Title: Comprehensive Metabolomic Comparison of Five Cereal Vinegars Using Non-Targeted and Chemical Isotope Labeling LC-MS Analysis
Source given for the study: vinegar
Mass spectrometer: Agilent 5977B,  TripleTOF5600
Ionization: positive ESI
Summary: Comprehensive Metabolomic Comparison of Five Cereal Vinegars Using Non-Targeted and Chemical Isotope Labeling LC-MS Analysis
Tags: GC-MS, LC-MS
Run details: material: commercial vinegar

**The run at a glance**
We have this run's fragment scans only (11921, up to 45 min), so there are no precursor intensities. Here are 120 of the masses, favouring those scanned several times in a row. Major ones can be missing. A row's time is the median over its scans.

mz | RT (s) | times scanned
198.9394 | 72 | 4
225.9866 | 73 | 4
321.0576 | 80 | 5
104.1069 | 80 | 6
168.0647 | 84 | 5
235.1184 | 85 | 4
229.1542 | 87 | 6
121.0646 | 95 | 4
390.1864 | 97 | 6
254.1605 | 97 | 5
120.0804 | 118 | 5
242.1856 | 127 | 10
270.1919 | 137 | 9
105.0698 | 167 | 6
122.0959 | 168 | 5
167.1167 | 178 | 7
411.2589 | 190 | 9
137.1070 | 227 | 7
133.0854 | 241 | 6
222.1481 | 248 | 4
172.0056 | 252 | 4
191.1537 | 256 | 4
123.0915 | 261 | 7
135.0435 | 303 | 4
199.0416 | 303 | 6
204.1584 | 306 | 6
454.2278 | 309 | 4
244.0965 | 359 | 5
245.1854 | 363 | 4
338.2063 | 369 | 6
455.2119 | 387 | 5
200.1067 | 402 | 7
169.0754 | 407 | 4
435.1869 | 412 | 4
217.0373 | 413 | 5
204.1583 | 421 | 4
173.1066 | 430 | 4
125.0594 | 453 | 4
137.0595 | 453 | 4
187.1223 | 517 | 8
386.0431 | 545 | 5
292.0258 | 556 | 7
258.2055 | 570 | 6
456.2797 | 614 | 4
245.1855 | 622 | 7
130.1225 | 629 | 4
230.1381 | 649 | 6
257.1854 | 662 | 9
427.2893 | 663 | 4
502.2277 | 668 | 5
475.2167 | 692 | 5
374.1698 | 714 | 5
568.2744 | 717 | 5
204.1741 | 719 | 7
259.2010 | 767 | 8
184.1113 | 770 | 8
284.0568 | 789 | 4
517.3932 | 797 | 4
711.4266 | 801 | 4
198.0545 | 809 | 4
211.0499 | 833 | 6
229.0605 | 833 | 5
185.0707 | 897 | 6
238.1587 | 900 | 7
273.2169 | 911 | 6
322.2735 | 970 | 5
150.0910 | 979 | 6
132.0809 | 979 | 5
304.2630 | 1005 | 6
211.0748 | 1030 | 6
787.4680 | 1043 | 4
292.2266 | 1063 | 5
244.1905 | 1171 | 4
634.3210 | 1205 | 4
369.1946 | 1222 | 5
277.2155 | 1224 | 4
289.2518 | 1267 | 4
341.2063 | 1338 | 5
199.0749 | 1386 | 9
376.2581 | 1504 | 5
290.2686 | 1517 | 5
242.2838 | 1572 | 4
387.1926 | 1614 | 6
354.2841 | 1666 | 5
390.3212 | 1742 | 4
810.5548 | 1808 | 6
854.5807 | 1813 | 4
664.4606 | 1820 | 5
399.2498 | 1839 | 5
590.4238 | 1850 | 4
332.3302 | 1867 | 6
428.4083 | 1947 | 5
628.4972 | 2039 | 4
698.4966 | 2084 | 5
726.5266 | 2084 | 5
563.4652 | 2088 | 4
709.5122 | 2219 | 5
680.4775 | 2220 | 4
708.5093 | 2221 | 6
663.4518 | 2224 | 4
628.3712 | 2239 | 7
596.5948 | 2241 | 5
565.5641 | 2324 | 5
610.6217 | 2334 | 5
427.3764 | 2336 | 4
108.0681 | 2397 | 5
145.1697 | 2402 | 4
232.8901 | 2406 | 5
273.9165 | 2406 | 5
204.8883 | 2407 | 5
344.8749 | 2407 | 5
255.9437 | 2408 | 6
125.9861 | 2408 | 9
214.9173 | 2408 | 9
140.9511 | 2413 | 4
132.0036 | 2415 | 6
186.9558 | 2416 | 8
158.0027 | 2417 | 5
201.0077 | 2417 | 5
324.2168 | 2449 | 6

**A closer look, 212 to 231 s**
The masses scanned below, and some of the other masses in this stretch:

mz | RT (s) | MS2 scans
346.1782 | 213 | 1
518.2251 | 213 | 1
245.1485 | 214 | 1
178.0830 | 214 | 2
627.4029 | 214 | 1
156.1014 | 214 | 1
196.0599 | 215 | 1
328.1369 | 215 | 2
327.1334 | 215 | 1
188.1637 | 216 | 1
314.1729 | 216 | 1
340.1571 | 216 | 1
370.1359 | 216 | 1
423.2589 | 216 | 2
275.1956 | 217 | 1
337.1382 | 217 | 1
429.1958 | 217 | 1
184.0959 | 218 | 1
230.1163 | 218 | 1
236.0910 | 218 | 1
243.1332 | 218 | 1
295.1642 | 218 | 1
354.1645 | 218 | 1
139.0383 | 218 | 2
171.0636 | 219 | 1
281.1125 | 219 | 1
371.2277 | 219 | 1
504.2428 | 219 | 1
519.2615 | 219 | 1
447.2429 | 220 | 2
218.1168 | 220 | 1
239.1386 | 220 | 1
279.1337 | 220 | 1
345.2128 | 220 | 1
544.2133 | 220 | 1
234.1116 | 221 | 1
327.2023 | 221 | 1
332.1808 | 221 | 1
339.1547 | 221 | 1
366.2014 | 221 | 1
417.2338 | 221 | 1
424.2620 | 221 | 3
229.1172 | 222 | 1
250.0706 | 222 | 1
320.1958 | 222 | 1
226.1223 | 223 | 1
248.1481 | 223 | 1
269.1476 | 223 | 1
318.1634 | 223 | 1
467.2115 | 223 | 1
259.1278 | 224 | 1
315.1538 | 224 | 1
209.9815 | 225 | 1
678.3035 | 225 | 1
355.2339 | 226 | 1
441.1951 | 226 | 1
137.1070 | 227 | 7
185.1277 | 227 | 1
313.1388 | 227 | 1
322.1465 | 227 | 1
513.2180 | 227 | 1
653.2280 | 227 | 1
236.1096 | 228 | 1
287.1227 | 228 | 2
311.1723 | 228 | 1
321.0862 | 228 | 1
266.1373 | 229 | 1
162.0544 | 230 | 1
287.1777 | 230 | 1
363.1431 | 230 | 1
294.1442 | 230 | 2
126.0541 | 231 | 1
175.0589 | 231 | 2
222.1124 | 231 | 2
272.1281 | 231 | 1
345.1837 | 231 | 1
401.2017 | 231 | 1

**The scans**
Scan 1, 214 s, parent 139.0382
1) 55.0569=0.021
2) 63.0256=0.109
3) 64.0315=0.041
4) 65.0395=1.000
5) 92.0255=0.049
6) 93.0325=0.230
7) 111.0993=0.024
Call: Likely formula C7H6O3 ([M+H]+, ion C7H7O3+).
Annotated peaks:
93.0325 = C6H5O+ loss of CH2O2
65.0395 = C5H5+ loss of C2H2O3
Chance of each structure for C7H6O3 [M+H]+:
Salicylic acid, O=C(O)c1ccccc1O (0.15)
3,4-Dihydroxybenzaldehyde, O=Cc1ccc(O)c(O)c1 (0.06)
7,7a-dihydrofuro[3,4-b]pyran-5-one, O=C1OCC2OC=CC=C12 (0.04)
not listed (0.75)

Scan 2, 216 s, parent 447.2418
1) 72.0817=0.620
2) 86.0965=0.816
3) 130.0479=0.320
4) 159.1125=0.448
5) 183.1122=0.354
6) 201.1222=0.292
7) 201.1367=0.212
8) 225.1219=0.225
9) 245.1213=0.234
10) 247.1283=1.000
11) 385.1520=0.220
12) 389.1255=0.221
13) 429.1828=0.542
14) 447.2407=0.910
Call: By mass alone: 86.0965 C5H12N+, 72.0817 C4H10N+.

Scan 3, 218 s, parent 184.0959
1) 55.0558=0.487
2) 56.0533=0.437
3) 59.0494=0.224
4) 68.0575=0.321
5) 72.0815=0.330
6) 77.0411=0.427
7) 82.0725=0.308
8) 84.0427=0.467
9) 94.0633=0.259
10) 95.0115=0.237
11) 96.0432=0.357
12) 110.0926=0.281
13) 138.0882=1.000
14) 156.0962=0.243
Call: Likely formula C9H13NO3 ([M+H]+, ion C9H14NO3+). Much of the strong signal is not assigned to this ion.

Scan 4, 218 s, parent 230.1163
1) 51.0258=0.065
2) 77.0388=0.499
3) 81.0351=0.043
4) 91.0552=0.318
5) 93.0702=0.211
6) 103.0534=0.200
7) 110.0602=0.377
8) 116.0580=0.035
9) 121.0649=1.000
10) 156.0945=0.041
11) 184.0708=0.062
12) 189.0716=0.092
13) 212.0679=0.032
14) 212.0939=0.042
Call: Composition C14H16NO2+; not identified further.
Annotated peaks:
121.0649 = C8H9O+
110.0602 = C6H8NO+
103.0534 = C8H7+
93.0702 = C7H9+
91.0552 = C7H7+
77.0388 = C6H5+

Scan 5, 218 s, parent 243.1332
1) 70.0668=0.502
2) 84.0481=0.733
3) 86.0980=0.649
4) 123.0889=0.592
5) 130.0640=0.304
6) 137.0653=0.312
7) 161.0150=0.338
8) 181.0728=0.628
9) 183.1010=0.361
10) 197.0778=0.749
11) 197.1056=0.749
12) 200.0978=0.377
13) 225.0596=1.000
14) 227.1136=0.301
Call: Ion formula probably C11H19N2O4+. This spectrum alone may not be enough to confirm it. Much of the strong signal is not assigned to this ion.

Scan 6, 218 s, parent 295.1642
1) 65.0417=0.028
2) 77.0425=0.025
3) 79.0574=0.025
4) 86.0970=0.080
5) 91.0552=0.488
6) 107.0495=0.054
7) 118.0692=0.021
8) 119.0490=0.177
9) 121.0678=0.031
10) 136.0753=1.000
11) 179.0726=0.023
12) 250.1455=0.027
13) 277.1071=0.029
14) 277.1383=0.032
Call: [M+H]+ of C15H22N2O4: H-Tyr-Leu-OH, CC(C)CC(NC(=O)C(N)Cc1ccc(O)cc1)C(=O)O, or an isomer much like it. Likely class: Carboxylic acids and derivatives.
Annotated peaks:
136.0753 = C8H10NO+
119.0490 = C8H7O+
107.0495 = C7H7O+
91.0552 = C7H7+
86.0970 = C5H12N+
Chance of each structure for C15H22N2O4 [M+H]+:
H-Tyr-Leu-OH, CC(C)CC(NC(=O)C(N)Cc1ccc(O)cc1)C(=O)O (0.20)
H-Tyr-Ile-OH, CCC(C)C(NC(=O)C(N)Cc1ccc(O)cc1)C(=O)O (0.09)
not listed (0.71)

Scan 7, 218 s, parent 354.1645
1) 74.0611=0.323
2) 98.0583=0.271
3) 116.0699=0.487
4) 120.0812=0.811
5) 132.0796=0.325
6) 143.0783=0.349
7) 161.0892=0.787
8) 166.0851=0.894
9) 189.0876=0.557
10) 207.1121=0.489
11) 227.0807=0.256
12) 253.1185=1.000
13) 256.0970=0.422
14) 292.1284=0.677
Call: Likely formula C16H23N3O6 ([M+H]+, ion C16H24N3O6+).
Annotated peaks:
292.1284 = C14H18N3O4+ loss of C2H6O2
256.0970 = C15H14NO3+
253.1185 = C12H17N2O4+
227.0807 = C13H11N2O2+
207.1121 = C11H15N2O2+
189.0876 = C7H13N2O4+
120.0812 = C8H10N+
116.0699 = C5H10NO2+
74.0611 = C3H8NO+
Chance of each structure for C16H23N3O6 [M+H]+:
Ser-Thr-Phe, CC(O)C(NC(=O)C(N)CO)C(=O)NC(Cc1ccccc1)C(=O)O (0.18)
Thr-Ser-Phe, CC(O)C(N)C(=O)NC(CO)C(=O)NC(Cc1ccccc1)C(=O)O (0.18)
NC(CCO)C(=O)NC(CO)C(=O)NC(Cc1ccccc1)C(=O)O (in silico) (0.04)
Ser-Phe-Thr, CC(O)C(NC(=O)C(Cc1ccccc1)NC(=O)C(N)CO)C(=O)O (0.03)
not listed (0.57)

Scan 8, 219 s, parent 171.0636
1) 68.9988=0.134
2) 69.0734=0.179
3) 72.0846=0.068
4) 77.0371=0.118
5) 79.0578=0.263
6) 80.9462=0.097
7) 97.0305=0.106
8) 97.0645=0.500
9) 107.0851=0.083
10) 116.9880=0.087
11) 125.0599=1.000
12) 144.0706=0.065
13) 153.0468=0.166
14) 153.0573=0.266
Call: Ion formula probably C8H11O4+.
Annotated peaks:
125.0599 = C7H9O2+ loss of CH2O2
97.0645 = C6H9O+ loss of C2H2O3

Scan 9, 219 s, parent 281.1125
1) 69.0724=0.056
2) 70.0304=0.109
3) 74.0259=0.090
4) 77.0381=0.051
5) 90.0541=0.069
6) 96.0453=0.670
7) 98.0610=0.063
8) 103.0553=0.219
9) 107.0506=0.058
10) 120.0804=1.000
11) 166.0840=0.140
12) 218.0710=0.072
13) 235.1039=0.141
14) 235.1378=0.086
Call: Composition C13H17N2O5+; not identified further.
Annotated peaks:
120.0804 = C8H10N+
103.0553 = C8H7+
98.0610 = C5H8NO+
96.0453 = C5H6NO+
90.0541 = C3H8NO2+
77.0381 = C6H5+

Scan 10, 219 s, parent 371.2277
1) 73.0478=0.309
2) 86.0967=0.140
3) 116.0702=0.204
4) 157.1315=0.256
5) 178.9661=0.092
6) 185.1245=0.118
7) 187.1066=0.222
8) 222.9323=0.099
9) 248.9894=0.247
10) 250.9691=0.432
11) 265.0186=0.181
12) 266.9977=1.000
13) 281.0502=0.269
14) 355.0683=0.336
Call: By mass alone: 116.0702 C5H10NO2+, 86.0967 C5H12N+.

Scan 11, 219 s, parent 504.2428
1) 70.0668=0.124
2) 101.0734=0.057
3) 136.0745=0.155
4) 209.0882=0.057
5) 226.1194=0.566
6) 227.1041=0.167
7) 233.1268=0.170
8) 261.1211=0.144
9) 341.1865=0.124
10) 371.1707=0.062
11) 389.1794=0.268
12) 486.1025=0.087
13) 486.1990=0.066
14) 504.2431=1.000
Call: Ion formula probably C24H34N5O7+.
Annotated peaks:
504.2431 = C24H34N5O7+ precursor
371.1707 = C19H23N4O4+
341.1865 = C20H25N2O3+
227.1041 = C10H15N2O4+
226.1194 = C10H16N3O3+
209.0882 = C5H13N4O5+
136.0745 = C6H8N4+•

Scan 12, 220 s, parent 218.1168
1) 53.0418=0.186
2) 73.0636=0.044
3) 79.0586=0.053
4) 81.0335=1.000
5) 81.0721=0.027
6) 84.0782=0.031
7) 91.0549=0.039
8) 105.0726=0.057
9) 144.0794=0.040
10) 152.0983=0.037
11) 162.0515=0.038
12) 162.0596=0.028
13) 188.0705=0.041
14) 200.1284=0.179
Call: Composition C13H16NO2+; not identified further.
Annotated peaks:
188.0705 = C11H10NO2+ loss of C2H6
81.0335 = C5H5O+

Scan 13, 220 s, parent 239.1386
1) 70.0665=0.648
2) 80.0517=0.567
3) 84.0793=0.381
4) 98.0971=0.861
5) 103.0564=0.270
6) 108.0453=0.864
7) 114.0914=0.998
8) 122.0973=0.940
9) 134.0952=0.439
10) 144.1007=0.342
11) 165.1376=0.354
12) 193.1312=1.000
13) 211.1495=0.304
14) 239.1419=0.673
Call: By mass alone: 122.0973 C8H12N+, 108.0453 C6H6NO+, 98.0971 C6H12N+.

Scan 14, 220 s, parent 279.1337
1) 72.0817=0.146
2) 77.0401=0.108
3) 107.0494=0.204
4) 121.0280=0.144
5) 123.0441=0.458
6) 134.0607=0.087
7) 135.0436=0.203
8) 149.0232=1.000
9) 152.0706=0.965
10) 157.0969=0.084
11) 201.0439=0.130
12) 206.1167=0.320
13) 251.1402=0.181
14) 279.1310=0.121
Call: Composition C14H19N2O4+; not identified further. Likely class: Carboxylic acids and derivatives.
Annotated peaks:
279.1310 = C14H19N2O4+ precursor
251.1402 = C13H19N2O3+ loss of CO
206.1167 = C12H16NO2+ loss of C2H3NO2
157.0969 = C7H13N2O2+
152.0706 = C8H10NO2+
149.0232 = C8H5O3+
135.0436 = C8H7O2+
134.0607 = C8H8NO+
123.0441 = C7H7O2+
121.0280 = C7H5O2+
107.0494 = C7H7O+
72.0817 = C4H10N+

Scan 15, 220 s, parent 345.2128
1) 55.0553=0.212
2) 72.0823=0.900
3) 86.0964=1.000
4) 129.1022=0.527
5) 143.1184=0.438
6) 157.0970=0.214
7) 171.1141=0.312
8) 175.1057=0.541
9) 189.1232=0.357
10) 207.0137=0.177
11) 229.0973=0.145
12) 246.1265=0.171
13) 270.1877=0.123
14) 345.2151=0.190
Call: Likely formula C15H28N4O5 ([M+H]+, ion C15H29N4O5+). Likely class: Polypeptides.
Annotated peaks:
345.2151 = C15H29N4O5+ precursor
189.1232 = C8H17N2O3+
171.1141 = C8H15N2O2+
157.0970 = C7H13N2O2+
143.1184 = C7H15N2O+
129.1022 = C6H13N2O+
86.0964 = C5H12N+
55.0553 = C4H7+
Chance of each structure for C15H28N4O5 [M+H]+:
CCC(C)C(NC(=O)CN)C(=O)NC(C(=O)NCC(=O)O)C(C)C (in silico) (0.07)
CCC(C)C(N)C(=O)NCC(=O)NC(C(=O)NCC(=O)O)C(C)C (in silico) (0.06)
not listed (0.87)

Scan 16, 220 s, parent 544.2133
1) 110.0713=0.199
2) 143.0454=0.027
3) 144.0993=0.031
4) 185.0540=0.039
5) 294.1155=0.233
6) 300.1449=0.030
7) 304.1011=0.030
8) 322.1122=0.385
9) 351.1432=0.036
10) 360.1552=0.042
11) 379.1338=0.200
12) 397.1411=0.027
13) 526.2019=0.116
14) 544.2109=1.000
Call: Unassigned.

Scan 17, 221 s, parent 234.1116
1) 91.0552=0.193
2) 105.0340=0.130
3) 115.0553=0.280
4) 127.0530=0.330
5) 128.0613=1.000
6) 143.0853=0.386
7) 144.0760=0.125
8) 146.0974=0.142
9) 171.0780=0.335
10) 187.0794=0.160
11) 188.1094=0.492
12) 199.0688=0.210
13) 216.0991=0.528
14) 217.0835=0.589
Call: Composition C13H16NO3+; not identified further. This scan alone may not settle the call.

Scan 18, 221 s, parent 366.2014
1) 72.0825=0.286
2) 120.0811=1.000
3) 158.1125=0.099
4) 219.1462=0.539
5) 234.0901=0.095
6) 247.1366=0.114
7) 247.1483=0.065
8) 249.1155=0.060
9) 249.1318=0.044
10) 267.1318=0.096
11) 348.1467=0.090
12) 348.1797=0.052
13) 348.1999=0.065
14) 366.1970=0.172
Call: Likely formula C18H27N3O5 ([M+H]+, ion C18H28N3O5+). Likely class: Polypeptides.
Annotated peaks:
234.0901 = C16H12NO+
120.0811 = C8H10N+
Chance of each structure for C18H27N3O5 [M+H]+:
Phe-Val-Thr, CC(C)C(NC(=O)C(N)Cc1ccccc1)C(=O)NC(C(=O)O)C(C)O (0.21)
Val-Phe-Thr, CC(C)C(N)C(=O)NC(Cc1ccccc1)C(=O)NC(C(=O)O)C(C)O (0.06)
not listed (0.73)

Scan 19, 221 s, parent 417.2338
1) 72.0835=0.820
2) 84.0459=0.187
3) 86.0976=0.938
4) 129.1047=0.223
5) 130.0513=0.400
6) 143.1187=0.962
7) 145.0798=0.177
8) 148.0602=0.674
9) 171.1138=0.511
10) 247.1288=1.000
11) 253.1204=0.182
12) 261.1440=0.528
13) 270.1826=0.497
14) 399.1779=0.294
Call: Likely formula C18H32N4O7 ([M+H]+, ion C18H33N4O7+). Likely class: Polypeptides.
Annotated peaks:
261.1440 = C11H21N2O5+
253.1204 = C15H15N3O+•
247.1288 = C10H19N2O5+
171.1138 = C8H15N2O2+
148.0602 = C5H10NO4+
143.1187 = C7H15N2O+
86.0976 = C5H12N+
Chance of each structure for C18H32N4O7 [M+H]+:
CC(C)CC(NC(=O)CN)C(=O)NC(C(=O)NC(CCC(=O)O)C(=O)O)C(C)C (in silico) (0.10)
CCC(C)C(NC(=O)CN)C(=O)NC(C(=O)NC(CCC(=O)O)C(=O)O)C(C)C (in silico) (0.03)
not listed (0.87)

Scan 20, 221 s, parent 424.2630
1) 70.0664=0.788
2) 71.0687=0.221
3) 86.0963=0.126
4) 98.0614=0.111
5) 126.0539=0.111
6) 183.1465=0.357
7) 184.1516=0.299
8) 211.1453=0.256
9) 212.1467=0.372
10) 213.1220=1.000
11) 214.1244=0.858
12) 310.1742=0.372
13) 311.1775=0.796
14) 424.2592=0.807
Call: Composition C21H35N4O5+; not identified further. What was isolated is the M+1 isotope of that ion.

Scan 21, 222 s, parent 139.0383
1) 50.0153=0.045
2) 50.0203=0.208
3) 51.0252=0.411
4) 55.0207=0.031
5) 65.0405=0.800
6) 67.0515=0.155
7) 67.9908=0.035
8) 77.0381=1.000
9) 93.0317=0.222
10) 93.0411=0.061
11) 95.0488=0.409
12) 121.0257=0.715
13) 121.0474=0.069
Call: Composition C7H7O3+; not identified further. This scan alone may not settle the call.

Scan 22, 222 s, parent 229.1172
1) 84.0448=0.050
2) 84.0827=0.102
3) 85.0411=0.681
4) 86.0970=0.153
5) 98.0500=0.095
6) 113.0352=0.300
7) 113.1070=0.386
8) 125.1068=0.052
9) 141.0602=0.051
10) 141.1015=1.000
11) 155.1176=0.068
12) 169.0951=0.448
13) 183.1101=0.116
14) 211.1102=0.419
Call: [M+H]+ of C10H16N2O4; a weak lead is Pyroglutamylvaline, CC(C)C(NC(=O)C1CCC(=O)N1)C(=O)O or something close to it. This scan alone may not settle the call.
Annotated peaks:
155.1176 = C8H15N2O+ loss of C2H2O3
141.1015 = C7H13N2O+ loss of C3H4O3
125.1068 = C7H13N2+
113.1070 = C6H13N2+
113.0352 = C4H5N2O2+
86.0970 = C5H12N+
84.0448 = C4H6NO+
Chance of each structure for C10H16N2O4 [M+H]+:
Pyroglutamylvaline, CC(C)C(NC(=O)C1CCC(=O)N1)C(=O)O (0.48)
not listed (0.52)

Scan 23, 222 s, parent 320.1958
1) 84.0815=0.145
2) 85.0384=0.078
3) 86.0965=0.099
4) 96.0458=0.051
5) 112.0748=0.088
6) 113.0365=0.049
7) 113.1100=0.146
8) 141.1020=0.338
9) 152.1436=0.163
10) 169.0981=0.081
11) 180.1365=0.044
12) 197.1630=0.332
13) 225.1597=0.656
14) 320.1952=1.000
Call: Composition C17H26N3O3+; not identified further.
Annotated peaks:
320.1952 = C17H26N3O3+ precursor
225.1597 = C12H21N2O2+ loss of C5H5NO
169.0981 = C8H13N2O2+
152.1436 = C10H18N+
141.1020 = C7H13N2O+
112.0748 = C6H10NO+
86.0965 = C5H12N+
84.0815 = C5H10N+

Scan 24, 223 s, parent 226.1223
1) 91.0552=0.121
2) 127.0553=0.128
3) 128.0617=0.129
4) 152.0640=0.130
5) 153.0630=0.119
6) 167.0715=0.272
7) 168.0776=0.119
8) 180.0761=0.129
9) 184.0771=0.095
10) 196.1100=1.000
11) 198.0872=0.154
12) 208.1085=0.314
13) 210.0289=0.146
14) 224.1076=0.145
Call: By mass alone: 127.0553 C10H7+, 91.0552 C7H7+.

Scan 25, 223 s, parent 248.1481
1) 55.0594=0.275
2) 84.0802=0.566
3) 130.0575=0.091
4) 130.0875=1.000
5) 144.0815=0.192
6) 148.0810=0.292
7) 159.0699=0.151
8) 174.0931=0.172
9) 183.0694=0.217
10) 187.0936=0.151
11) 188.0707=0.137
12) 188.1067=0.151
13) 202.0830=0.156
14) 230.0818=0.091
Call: Likely formula C11H21NO5 ([M+H]+, ion C11H22NO5+). Likely class: Carboxylic acids and derivatives.
Annotated peaks:
144.0815 = C10H10N+
130.0875 = C6H12NO2+
84.0802 = C5H10N+

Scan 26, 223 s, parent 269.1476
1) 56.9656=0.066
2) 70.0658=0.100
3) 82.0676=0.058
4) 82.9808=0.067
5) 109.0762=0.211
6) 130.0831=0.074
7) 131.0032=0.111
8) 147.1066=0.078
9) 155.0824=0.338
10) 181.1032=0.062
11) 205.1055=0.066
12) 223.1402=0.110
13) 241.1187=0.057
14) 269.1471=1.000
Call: By mass alone: 70.0658 C4H8N+.

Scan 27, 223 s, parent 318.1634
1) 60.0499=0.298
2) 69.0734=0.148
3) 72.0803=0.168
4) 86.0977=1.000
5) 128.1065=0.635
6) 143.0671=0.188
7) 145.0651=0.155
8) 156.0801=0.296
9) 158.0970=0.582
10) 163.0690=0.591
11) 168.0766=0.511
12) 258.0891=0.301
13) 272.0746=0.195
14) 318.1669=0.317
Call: Ion formula probably C13H24N3O6+. This spectrum alone may not be enough to confirm it.

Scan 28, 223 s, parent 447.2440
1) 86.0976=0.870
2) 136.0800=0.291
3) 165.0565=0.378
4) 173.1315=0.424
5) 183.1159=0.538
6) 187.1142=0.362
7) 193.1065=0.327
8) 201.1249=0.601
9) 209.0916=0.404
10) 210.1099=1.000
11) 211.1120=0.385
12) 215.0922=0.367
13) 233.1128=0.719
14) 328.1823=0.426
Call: By mass alone: 86.0976 C5H12N+.

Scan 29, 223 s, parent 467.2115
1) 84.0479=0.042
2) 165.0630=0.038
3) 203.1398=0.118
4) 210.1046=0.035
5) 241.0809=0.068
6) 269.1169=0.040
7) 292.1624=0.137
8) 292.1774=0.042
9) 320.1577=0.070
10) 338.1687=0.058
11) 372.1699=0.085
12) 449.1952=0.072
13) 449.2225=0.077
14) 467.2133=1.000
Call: Precursor loses C5H7NO3 to 338.1687.

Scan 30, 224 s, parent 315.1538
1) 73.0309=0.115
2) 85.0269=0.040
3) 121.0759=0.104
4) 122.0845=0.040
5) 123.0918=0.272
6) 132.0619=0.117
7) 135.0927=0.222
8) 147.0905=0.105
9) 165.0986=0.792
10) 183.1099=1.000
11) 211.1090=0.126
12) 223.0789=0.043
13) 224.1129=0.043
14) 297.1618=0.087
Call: Ion formula probably C14H23N2O6+. Another ion of the same compound would help confirm this.
Annotated peaks:
224.1129 = C8H18NO6+ loss of C6H5N
211.1090 = C10H15N2O3+
135.0927 = C8H11N2+
123.0918 = C7H11N2+
121.0759 = C7H9N2+

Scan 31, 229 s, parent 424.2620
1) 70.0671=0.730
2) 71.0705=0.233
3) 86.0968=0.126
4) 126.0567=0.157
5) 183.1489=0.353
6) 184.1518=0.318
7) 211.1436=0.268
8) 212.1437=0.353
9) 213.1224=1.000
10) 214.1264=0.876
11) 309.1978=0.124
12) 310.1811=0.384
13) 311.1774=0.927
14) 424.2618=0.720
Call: Ranked ion formulas (unconfirmed): C22H38N3O3S+ 0.11. By mass alone: 86.0968 C5H12N+.

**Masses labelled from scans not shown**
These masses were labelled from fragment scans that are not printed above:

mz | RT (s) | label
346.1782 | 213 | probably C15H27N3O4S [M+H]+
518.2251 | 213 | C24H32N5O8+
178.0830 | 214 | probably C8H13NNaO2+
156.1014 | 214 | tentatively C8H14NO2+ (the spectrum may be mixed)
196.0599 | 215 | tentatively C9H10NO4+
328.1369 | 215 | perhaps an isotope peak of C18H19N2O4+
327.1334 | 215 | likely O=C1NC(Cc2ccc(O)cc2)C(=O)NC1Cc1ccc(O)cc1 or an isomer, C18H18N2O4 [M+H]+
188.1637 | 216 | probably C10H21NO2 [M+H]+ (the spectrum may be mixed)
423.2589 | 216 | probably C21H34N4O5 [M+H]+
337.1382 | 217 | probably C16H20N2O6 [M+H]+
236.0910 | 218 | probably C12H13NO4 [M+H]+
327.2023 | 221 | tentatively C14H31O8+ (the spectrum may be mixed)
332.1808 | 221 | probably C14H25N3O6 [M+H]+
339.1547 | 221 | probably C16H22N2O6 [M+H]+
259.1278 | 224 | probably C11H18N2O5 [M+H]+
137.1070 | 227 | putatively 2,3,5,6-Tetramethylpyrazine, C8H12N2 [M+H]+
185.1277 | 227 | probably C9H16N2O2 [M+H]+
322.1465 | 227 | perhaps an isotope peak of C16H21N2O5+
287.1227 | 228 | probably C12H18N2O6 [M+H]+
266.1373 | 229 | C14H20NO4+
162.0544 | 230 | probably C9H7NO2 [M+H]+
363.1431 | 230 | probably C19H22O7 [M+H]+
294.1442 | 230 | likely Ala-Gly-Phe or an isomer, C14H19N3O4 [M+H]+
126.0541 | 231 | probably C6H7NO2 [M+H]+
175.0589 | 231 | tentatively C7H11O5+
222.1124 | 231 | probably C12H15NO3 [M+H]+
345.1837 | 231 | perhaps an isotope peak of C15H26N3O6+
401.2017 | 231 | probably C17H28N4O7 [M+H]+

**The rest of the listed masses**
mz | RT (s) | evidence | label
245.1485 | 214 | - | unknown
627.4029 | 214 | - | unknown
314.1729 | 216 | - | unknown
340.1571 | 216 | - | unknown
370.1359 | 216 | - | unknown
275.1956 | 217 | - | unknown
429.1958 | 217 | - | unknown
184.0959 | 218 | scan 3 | probably C9H13NO3 [M+H]+ (the spectrum may be mixed)
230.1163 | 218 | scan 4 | C14H16NO2+
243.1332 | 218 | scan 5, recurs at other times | tentatively C11H19N2O4+ (the spectrum may be mixed) (perhaps background, or a peak's tail)
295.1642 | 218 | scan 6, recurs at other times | H-Tyr-Leu-OH or an isomer, C15H22N2O4 [M+H]+ (perhaps background, or a peak's tail)
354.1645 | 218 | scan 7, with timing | probably C16H23N3O6 [M+H]+, though it may just be [M+Na]+ of the molecule that gives 332.1808 (C14H25N3O6)
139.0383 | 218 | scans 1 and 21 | probably C7H6O3 [M+H]+
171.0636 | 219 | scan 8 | tentatively C8H11O4+
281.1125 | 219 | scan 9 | C13H17N2O5+
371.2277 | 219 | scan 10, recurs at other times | unknown (perhaps background, or a peak's tail)
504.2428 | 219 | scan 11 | tentatively C24H34N5O7+
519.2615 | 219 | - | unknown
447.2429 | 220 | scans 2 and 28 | unknown
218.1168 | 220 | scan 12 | C13H16NO2+
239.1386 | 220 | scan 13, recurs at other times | unknown (perhaps background, or a peak's tail)
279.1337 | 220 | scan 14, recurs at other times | C14H19N2O4+ (perhaps background, or a peak's tail)
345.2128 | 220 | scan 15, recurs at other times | probably C15H28N4O5 [M+H]+ (perhaps background, or a peak's tail)
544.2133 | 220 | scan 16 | unknown
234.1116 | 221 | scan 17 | probably C13H16NO3+
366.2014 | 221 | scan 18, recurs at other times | probably C18H27N3O5 [M+H]+ (perhaps background, or a peak's tail)
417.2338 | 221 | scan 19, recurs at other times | probably C18H32N4O7 [M+H]+ (perhaps background, or a peak's tail)
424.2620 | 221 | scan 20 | perhaps an isotope peak of C21H35N4O5+
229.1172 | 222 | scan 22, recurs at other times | tentatively Pyroglutamylvaline or an isomer, C10H16N2O4 [M+H]+ (perhaps background, or a peak's tail)
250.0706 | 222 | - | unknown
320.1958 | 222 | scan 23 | C17H26N3O3+
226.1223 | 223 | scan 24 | unknown
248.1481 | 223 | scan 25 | probably C11H21NO5 [M+H]+
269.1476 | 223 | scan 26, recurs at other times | unknown (perhaps background, or a peak's tail)
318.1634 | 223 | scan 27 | tentatively C13H24N3O6+
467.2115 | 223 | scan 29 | unknown
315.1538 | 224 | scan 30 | tentatively C14H23N2O6+
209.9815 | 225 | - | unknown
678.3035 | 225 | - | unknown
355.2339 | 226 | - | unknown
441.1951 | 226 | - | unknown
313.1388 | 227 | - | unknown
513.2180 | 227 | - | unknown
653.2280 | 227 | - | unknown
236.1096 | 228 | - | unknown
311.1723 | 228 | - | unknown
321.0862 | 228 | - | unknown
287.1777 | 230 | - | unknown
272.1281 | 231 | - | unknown